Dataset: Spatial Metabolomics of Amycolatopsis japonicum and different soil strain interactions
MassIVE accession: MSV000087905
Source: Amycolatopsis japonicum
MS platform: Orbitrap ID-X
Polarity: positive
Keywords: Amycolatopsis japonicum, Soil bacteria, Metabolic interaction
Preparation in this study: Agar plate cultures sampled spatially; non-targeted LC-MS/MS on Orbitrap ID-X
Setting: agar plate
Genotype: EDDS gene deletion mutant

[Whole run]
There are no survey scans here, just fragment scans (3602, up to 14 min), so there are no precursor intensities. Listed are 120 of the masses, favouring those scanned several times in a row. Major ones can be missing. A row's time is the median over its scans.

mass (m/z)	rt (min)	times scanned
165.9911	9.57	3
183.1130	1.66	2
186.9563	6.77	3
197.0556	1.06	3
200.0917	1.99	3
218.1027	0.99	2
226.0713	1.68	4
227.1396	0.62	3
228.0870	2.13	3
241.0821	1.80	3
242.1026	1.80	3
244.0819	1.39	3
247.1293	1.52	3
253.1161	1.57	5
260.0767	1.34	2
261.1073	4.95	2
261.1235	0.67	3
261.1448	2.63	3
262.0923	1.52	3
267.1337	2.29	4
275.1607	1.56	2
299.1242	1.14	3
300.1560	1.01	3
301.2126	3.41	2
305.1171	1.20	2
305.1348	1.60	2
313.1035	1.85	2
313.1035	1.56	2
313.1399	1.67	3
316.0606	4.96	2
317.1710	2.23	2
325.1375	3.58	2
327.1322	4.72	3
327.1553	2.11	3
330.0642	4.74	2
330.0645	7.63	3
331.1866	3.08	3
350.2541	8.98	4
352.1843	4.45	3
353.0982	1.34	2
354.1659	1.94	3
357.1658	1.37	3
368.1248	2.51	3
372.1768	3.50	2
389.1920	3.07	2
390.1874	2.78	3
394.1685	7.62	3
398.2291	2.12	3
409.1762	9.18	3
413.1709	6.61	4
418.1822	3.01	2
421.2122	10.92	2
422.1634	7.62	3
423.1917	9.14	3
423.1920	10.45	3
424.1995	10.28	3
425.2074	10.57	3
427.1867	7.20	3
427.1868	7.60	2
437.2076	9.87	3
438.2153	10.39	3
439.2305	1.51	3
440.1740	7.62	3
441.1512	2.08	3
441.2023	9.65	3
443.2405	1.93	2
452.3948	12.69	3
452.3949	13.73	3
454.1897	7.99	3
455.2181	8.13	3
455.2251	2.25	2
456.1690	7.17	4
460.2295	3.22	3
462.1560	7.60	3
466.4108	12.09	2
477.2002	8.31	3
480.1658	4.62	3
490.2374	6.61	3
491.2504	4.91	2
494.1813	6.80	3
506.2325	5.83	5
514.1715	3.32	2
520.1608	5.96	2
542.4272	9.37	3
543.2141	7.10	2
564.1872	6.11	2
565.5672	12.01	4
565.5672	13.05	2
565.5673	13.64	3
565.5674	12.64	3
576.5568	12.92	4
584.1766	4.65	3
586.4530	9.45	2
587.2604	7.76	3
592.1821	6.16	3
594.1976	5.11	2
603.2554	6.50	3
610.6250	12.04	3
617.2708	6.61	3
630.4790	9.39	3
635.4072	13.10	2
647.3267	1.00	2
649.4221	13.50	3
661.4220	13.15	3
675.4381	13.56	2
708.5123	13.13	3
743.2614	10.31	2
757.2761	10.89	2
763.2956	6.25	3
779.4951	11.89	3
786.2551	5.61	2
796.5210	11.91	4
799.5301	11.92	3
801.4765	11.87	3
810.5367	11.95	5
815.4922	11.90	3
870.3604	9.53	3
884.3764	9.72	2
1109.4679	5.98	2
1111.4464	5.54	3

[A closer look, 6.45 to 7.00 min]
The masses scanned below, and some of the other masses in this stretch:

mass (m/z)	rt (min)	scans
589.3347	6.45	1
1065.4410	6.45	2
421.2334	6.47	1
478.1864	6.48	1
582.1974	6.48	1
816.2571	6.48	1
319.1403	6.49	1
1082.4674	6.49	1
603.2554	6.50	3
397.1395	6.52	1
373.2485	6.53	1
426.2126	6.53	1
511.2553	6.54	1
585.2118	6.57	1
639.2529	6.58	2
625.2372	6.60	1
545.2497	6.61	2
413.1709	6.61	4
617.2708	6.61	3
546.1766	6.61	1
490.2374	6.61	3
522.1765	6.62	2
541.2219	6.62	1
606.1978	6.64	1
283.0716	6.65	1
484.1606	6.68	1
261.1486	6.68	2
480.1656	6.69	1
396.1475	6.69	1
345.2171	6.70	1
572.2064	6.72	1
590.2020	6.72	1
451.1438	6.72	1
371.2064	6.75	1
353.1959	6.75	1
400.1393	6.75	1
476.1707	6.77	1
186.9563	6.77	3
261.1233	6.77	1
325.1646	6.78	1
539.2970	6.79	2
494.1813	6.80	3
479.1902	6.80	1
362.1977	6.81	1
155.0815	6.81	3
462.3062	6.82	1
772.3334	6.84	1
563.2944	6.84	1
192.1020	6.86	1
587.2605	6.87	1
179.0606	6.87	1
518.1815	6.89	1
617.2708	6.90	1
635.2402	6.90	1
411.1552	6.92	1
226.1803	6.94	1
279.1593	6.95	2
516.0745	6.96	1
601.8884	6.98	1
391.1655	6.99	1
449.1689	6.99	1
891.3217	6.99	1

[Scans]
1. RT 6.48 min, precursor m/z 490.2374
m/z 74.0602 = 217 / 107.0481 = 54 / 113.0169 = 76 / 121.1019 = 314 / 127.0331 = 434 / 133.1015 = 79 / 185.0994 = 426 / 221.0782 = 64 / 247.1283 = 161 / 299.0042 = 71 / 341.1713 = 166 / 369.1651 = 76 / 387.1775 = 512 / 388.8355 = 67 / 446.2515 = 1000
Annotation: Small ions: 133.1015 C10H13+, 74.0602 C3H8NO+.

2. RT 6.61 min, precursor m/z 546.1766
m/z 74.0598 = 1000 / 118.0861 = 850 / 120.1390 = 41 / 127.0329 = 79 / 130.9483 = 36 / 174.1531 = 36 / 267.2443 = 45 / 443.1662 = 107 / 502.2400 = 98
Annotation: Small ions: 118.0861 C5H12NO2+, 74.0598 C3H8NO+.

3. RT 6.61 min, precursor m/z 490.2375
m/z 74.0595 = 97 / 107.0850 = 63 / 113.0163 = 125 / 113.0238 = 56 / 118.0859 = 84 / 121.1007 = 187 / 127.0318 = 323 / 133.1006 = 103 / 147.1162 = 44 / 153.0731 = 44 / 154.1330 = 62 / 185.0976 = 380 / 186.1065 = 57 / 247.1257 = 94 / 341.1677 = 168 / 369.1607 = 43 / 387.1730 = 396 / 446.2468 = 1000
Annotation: Mass differences fit CO2 to 446.2468. Small ions: 133.1006 C10H13+, 121.1007 C9H13+, 118.0859 C5H12NO2+, 113.0238 C5H5O3+, 107.0850 C8H11+, 74.0595 C3H8NO+. Formula candidates: C25H36N3O5S+, score 0.21.

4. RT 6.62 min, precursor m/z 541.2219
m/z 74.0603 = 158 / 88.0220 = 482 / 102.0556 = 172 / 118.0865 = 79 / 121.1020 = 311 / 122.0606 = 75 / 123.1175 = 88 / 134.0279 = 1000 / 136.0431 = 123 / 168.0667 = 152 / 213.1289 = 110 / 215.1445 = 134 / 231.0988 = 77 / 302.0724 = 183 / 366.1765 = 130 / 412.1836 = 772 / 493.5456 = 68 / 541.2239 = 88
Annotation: Small ions: 118.0865 C5H12NO2+, 74.0603 C3H8NO+.

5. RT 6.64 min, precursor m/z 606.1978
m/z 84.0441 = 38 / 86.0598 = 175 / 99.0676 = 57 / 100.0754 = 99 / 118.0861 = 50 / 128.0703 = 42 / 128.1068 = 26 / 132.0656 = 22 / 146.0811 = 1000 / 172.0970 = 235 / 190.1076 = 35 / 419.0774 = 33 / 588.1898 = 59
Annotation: Formula candidates: C32H32NO11+, score 0.88. Top candidate: [M+H]+ of C32H31NO11. If C32H32NO11+: fragment formulas: 172.0970 C8H14NO3+, 146.0811 C6H12NO3+, 128.0703 C6H10NO2+, 118.0861 C5H12NO2+, 100.0754 C5H10NO+, 86.0598 C4H8NO+.

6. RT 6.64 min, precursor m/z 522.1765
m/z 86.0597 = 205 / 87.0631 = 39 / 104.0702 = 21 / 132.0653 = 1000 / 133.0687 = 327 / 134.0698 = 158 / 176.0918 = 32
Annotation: Small ions: 132.0653 C5H10NO3+, 86.0597 C4H8NO+.

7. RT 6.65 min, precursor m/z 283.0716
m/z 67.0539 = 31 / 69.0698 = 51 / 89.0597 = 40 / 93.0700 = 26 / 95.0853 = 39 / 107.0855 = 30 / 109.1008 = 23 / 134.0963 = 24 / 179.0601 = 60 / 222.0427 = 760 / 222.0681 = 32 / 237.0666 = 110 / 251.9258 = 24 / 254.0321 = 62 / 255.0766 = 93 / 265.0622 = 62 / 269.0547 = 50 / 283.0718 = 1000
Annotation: [M+H]+ of C15H10N2O4; a weak lead is phencomycin, COC(=O)c1cccc2nc3c(C(=O)O)cccc3nc12 or something close to it. (p = 0.50).
Possible structures for C15H10N2O4 [M+H]+ (probability):
- 0.23 phencomycin, COC(=O)c1cccc2nc3c(C(=O)O)cccc3nc12
- 0.07 6-formyl-9-methoxyphenazine-1-carboxylic acid, COc1ccc(C=O)c2nc3cccc(C(=O)O)c3nc12
- 0.70 none of these
Annotated peaks:
- 179.0601 C12H7N2+
- 237.0666 C14H9N2O2+ (loss of CH2O2)
- 255.0766 C14H11N2O3+ (loss of CO)
- 269.0547 C14H9N2O4+ (loss of CH2)
- 283.0718 precursor

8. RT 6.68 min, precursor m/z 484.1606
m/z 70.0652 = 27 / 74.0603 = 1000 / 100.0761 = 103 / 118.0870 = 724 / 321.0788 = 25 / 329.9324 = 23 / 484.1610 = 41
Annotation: Small ions: 100.0761 C5H10NO+, 74.0603 C3H8NO+.

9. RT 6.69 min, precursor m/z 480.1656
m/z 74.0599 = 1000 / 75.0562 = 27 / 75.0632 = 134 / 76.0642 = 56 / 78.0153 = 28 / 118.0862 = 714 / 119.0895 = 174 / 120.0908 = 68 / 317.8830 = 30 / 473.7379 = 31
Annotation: Best ion formula, uncertain: C26H26NO8+. (p = 0.52).
Annotated peaks:
- 74.0599 C3H8NO+
- 118.0862 C5H12NO2+

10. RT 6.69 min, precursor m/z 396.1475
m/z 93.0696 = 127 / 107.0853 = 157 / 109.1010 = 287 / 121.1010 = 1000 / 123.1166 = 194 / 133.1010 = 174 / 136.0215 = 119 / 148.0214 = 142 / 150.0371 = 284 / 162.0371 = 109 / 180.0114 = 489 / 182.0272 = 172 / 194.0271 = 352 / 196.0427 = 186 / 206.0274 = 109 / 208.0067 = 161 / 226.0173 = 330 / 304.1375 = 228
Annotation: Best ion formula, uncertain: C19H26NO6S+. (p = 0.87).
Annotated peaks:
- 93.0696 C7H9+
- 107.0853 C8H11+
- 109.1010 C8H13+
- 121.1010 C9H13+
- 123.1166 C9H15+
- 133.1010 C10H13+
- 136.0215 C7H6NS+
- 148.0214 C8H6NS+
- 150.0371 C8H8NS+
- 162.0371 C9H8NS+
- 180.0114 C8H6NO2S+
- 182.0272 C8H8NO2S+
- 194.0271 C9H8NO2S+
- 196.0427 C9H10NO2S+
- 206.0274 C10H8NO2S+
- 208.0067 C9H6NO3S+
- 226.0173 C9H8NO4S+
- 304.1375 C17H22NO2S+ (loss of C2H4O4)

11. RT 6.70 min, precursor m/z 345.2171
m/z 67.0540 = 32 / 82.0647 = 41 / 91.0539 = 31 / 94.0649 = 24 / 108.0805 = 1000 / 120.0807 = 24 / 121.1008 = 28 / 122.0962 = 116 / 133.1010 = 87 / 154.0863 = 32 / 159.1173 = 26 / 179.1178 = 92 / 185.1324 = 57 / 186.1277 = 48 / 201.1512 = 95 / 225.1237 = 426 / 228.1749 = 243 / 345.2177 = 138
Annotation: C20H29N2O3+; most likely C20H28N2O3 as [M+H]+. No structure assigned. (p = 0.83).
Annotated peaks:
- 82.0647 C5H8N+
- 108.0805 C7H10N+
- 122.0962 C8H12N+
- 133.1010 C10H13+
- 179.1178 C10H15N2O+
- 185.1324 C14H17+
- 186.1277 C13H16N+
- 225.1237 C11H17N2O3+
- 228.1749 C16H22N+
- 345.2177 precursor

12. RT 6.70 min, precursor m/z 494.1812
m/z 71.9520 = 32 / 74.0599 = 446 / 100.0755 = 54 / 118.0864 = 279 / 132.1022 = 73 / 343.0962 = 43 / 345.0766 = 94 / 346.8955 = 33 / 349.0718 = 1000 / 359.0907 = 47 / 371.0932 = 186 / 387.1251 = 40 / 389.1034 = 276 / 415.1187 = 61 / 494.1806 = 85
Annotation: Best ion formula, uncertain: C27H28NO8+.

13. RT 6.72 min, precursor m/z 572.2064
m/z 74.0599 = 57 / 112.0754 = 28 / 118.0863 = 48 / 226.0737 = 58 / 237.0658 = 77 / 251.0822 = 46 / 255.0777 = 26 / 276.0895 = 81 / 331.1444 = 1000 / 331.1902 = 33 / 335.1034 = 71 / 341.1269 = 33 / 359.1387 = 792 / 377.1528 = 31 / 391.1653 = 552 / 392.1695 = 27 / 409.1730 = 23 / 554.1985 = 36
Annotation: Small ions: 74.0599 C3H8NO+. Formula candidates: C28H34N3O8S+, score 0.48.

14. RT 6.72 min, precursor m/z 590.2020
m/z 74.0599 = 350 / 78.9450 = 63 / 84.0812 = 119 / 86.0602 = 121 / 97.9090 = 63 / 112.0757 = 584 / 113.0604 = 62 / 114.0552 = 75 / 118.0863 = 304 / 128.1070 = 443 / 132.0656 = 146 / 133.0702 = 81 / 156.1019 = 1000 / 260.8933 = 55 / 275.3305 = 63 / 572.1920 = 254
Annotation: Mass differences fit H2O to 572.1920. Formula candidates: C32H32NO10+, score 0.81. If C32H32NO10+: assigned product ions: 572.1920 C32H30NO9+, 156.1019 C8H14NO2+, 132.0656 C5H10NO3+, 128.1070 C7H14NO+, 118.0863 C5H12NO2+, 114.0552 C5H8NO2+, 113.0604 C6H9O2+, 112.0757 C6H10NO+, 86.0602 C4H8NO+, 84.0812 C5H10N+, 74.0599 C3H8NO+.

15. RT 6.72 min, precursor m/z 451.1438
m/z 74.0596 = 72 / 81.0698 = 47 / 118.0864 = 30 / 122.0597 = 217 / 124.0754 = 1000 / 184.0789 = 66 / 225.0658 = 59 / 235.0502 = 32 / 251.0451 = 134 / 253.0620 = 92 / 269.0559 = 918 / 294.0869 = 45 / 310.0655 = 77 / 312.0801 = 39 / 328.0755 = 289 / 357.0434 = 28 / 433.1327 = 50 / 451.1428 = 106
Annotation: Formula candidates: C23H23N4O4S+, score 0.59. Top candidate: [M+H]+ of C23H22N4O4S. If C23H23N4O4S+: assigned ions: 433.1327 C23H21N4O3S+, 328.0755 C16H14N3O3S+, 294.0869 C16H12N3O3+, 269.0559 C14H9N2O4+, 184.0789 C9H14NOS+, 124.0754 C7H10NO+, 122.0597 C7H8NO+, 81.0698 C6H9+, 74.0596 C3H8NO+.

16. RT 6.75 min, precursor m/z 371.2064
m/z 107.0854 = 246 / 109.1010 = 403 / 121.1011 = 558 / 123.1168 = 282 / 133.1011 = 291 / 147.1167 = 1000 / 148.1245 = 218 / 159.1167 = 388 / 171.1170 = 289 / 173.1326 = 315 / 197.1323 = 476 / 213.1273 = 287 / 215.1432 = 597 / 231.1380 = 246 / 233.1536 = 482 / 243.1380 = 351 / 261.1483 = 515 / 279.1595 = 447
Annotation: Formula candidates: C19H31O7+, score 0.62. If C19H31O7+: fragments: 279.1595 C16H23O4+, 261.1483 C16H21O3+, 243.1380 C16H19O2+, 233.1536 C15H21O2+, 197.1323 C15H17+, 173.1326 C13H17+, 171.1170 C13H15+, 159.1167 C12H15+, 147.1167 C11H15+, 133.1011 C10H13+, 123.1168 C9H15+, 121.1011 C9H13+, 109.1010 C8H13+, 107.0854 C8H11+.

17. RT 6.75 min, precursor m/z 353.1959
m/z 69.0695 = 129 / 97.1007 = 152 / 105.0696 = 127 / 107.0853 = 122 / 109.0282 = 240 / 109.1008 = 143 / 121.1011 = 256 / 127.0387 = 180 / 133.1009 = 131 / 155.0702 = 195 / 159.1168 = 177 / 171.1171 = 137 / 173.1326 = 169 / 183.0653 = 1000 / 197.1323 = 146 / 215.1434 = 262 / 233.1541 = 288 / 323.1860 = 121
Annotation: Best ion formula, uncertain: C19H29O6+. (p = 0.67).
Annotated peaks:
- 69.0695 C5H9+
- 97.1007 C7H13+
- 105.0696 C8H9+
- 107.0853 C8H11+
- 109.0282 C6H5O2+
- 109.1008 C8H13+
- 121.1011 C9H13+
- 127.0387 C6H7O3+
- 133.1009 C10H13+
- 155.0702 C8H11O3+
- 159.1168 C12H15+
- 171.1171 C13H15+
- 173.1326 C13H17+
- 183.0653 C9H11O4+
- 215.1434 C15H19O+
- 233.1541 C15H21O2+
- 323.1860 C18H27O5+ (loss of CH2O)

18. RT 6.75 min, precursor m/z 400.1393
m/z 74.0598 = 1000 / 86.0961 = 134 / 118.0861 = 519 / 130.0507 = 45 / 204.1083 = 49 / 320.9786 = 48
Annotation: Formula candidates: C21H22NO7+, score 0.89. If C21H22NO7+: assigned product ions: 130.0507 C5H8NO3+, 118.0861 C5H12NO2+, 86.0961 C5H12N+, 74.0598 C3H8NO+.

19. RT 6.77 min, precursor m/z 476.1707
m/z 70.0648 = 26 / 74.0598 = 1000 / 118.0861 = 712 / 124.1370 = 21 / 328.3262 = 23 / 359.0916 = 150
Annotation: Best ion formula, uncertain: C27H26NO7+. (p = 0.68).
Possible structures for C27H25NO7 [M+H]+ (probability):
- 0.12 CNC1CC(c2c(O)c3c(c4c(O)cc(C)cc24)C(=O)c2cccc(C=O)c2C3=O)OC(C)C1O (in silico)
- 0.03 CNC1C(O)C(C)OC(c2cccc3c(O)c4c(=O)oc5ccc(C)c6c5c4c(c23)CC6=O)C1O (in silico)
- 0.85 none of these
Annotated peaks:
- 74.0598 C3H8NO+
- 118.0861 C5H12NO2+
- 359.0916 C22H15O5+

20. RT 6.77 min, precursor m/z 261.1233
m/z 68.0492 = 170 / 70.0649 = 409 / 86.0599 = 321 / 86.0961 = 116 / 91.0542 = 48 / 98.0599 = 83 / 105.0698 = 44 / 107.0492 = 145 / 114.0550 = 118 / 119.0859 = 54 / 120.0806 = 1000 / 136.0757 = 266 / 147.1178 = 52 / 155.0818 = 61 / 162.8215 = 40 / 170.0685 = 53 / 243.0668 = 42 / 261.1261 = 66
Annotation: The ion is C14H17N2O3+. (p = 1.00).
Annotated peaks:
- 68.0492 C4H6N+
- 70.0649 C4H8N+
- 86.0599 C4H8NO+
- 86.0961 C5H12N+
- 91.0542 C7H7+
- 98.0599 C5H8NO+
- 105.0698 C8H9+
- 107.0492 C7H7O+
- 114.0550 C5H8NO2+
- 119.0859 C9H11+
- 120.0806 C8H10N+
- 136.0757 C8H10NO+
- 155.0818 C7H11N2O2+
- 261.1261 precursor

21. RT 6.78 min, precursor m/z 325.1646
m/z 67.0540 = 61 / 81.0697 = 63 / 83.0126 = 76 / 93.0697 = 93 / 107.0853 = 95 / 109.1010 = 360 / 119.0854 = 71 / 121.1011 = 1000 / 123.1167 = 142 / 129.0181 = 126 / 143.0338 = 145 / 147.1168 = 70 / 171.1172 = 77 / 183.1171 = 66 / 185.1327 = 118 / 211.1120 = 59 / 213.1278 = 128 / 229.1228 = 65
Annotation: C17H25O6+; most likely C17H24O6 as [M+H]+. No structure assigned. (p = 0.82).
Annotated peaks:
- 67.0540 C5H7+
- 81.0697 C6H9+
- 83.0126 C4H3O2+
- 93.0697 C7H9+
- 107.0853 C8H11+
- 109.1010 C8H13+
- 119.0854 C9H11+
- 121.1011 C9H13+
- 123.1167 C9H15+
- 129.0181 C5H5O4+
- 143.0338 C6H7O4+
- 147.1168 C11H15+
- 171.1172 C13H15+
- 183.1171 C14H15+
- 185.1327 C14H17+
- 211.1120 C15H15O+
- 213.1278 C15H17O+
- 229.1228 C15H17O2+

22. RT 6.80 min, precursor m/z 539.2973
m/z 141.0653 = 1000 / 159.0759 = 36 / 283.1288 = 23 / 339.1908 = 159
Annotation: Small ions: 141.0653 C6H9N2O2+. Formula candidates: C27H43N2O9+, score 0.38.

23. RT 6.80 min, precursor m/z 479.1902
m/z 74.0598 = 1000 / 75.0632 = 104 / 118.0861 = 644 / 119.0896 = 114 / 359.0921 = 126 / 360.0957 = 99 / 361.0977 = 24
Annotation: Small ions: 118.0861 C5H12NO2+, 74.0598 C3H8NO+.

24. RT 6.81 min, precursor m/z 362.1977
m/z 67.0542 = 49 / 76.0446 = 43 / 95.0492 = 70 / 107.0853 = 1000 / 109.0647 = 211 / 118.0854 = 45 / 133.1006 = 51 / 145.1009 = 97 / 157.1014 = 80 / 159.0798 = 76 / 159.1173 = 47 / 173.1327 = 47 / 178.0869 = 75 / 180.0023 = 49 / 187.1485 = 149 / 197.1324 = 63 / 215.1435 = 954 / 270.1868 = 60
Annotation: Small ions: 157.1014 C12H13+, 145.1009 C11H13+, 109.0647 C7H9O+, 107.0853 C8H11+, 95.0492 C6H7O+.

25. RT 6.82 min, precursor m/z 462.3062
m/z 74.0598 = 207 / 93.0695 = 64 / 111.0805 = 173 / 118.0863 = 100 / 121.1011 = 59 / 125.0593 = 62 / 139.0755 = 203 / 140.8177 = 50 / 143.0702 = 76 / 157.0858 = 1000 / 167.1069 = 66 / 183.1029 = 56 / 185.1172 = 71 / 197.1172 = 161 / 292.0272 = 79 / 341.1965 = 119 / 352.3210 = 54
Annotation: Best ion formula, uncertain: C23H44NO8+. (p = 0.51).
Annotated peaks:
- 93.0695 C7H9+
- 111.0805 C7H11O+
- 121.1011 C9H13+
- 125.0593 C7H9O2+
- 139.0755 C8H11O2+
- 143.0702 C7H11O3+
- 157.0858 C8H13O3+
- 167.1069 C10H15O2+
- 185.1172 C10H17O3+
- 197.1172 C11H17O3+

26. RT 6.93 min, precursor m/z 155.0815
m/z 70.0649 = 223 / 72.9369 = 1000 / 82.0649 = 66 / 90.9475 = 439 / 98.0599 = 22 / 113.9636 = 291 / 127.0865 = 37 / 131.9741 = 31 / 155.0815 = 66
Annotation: Best ion formula, uncertain: C7H11N2O2+. Some main peaks are unassigned, so the spectrum may be mixed.

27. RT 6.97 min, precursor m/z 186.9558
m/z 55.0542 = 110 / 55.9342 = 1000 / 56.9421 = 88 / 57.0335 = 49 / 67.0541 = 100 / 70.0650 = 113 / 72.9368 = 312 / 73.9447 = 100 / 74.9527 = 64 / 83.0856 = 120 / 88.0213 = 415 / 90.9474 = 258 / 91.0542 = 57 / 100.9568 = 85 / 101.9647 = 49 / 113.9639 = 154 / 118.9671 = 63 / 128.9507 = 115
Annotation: Likely inorganic or metal-containing ion. (p = 0.80)

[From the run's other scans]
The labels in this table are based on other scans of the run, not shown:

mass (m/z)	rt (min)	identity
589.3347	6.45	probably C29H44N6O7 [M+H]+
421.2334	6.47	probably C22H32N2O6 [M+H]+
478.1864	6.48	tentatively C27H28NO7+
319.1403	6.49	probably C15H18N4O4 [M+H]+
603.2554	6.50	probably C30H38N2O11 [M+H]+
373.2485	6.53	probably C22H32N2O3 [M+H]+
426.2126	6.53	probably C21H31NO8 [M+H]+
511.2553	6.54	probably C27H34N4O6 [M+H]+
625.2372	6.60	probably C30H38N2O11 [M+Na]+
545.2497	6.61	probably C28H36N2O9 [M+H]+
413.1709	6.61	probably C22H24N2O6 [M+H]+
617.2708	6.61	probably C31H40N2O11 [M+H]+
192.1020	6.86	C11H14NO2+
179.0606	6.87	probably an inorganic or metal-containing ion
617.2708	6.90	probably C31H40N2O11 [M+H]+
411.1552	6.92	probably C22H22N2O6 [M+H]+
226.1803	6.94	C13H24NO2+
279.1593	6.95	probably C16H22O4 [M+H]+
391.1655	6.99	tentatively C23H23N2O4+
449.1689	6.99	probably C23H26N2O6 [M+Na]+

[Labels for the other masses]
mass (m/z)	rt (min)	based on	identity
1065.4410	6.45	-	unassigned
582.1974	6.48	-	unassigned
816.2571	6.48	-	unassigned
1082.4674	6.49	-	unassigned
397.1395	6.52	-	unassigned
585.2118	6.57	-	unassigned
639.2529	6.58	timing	probably [M+Na]+ of the molecule that gives 617.2708 (C31H40N2O11)
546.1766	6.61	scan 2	unassigned
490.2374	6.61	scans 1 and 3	unassigned
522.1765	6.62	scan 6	unassigned
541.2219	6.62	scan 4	unassigned
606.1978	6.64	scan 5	unassigned
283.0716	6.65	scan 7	tentatively phencomycin or an isomer, C15H10N2O4 [M+H]+
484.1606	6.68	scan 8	unassigned
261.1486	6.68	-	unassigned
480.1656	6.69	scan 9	tentatively C26H26NO8+
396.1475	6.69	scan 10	tentatively C19H26NO6S+
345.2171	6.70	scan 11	probably C20H28N2O3 [M+H]+
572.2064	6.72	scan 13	unassigned
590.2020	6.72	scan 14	unassigned
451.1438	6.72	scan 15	unassigned
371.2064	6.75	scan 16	unassigned
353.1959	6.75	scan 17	tentatively C19H29O6+
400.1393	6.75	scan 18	unassigned
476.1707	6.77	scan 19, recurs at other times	tentatively C27H26NO7+ (perhaps background, or a peak's tail)
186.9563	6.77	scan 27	probably an inorganic or metal-containing ion
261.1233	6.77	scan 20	C14H17N2O3+
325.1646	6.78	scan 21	probably C17H24O6 [M+H]+
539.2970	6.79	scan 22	unassigned
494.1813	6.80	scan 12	tentatively C27H28NO8+
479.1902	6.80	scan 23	unassigned
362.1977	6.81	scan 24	unassigned
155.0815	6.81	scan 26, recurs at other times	tentatively C7H11N2O2+ (the spectrum may be mixed) (perhaps background, or a peak's tail)
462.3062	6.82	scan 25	tentatively C23H44NO8+
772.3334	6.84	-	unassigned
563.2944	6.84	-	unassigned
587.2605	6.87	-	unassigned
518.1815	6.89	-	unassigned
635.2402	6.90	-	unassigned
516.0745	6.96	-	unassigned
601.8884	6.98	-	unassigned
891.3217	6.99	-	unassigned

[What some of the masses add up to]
- At 6.61 min, 2 masses probably come from one molecule, C31H40N2O11: 617.2708 [M+H]+ and 639.2529 [M+Na]+.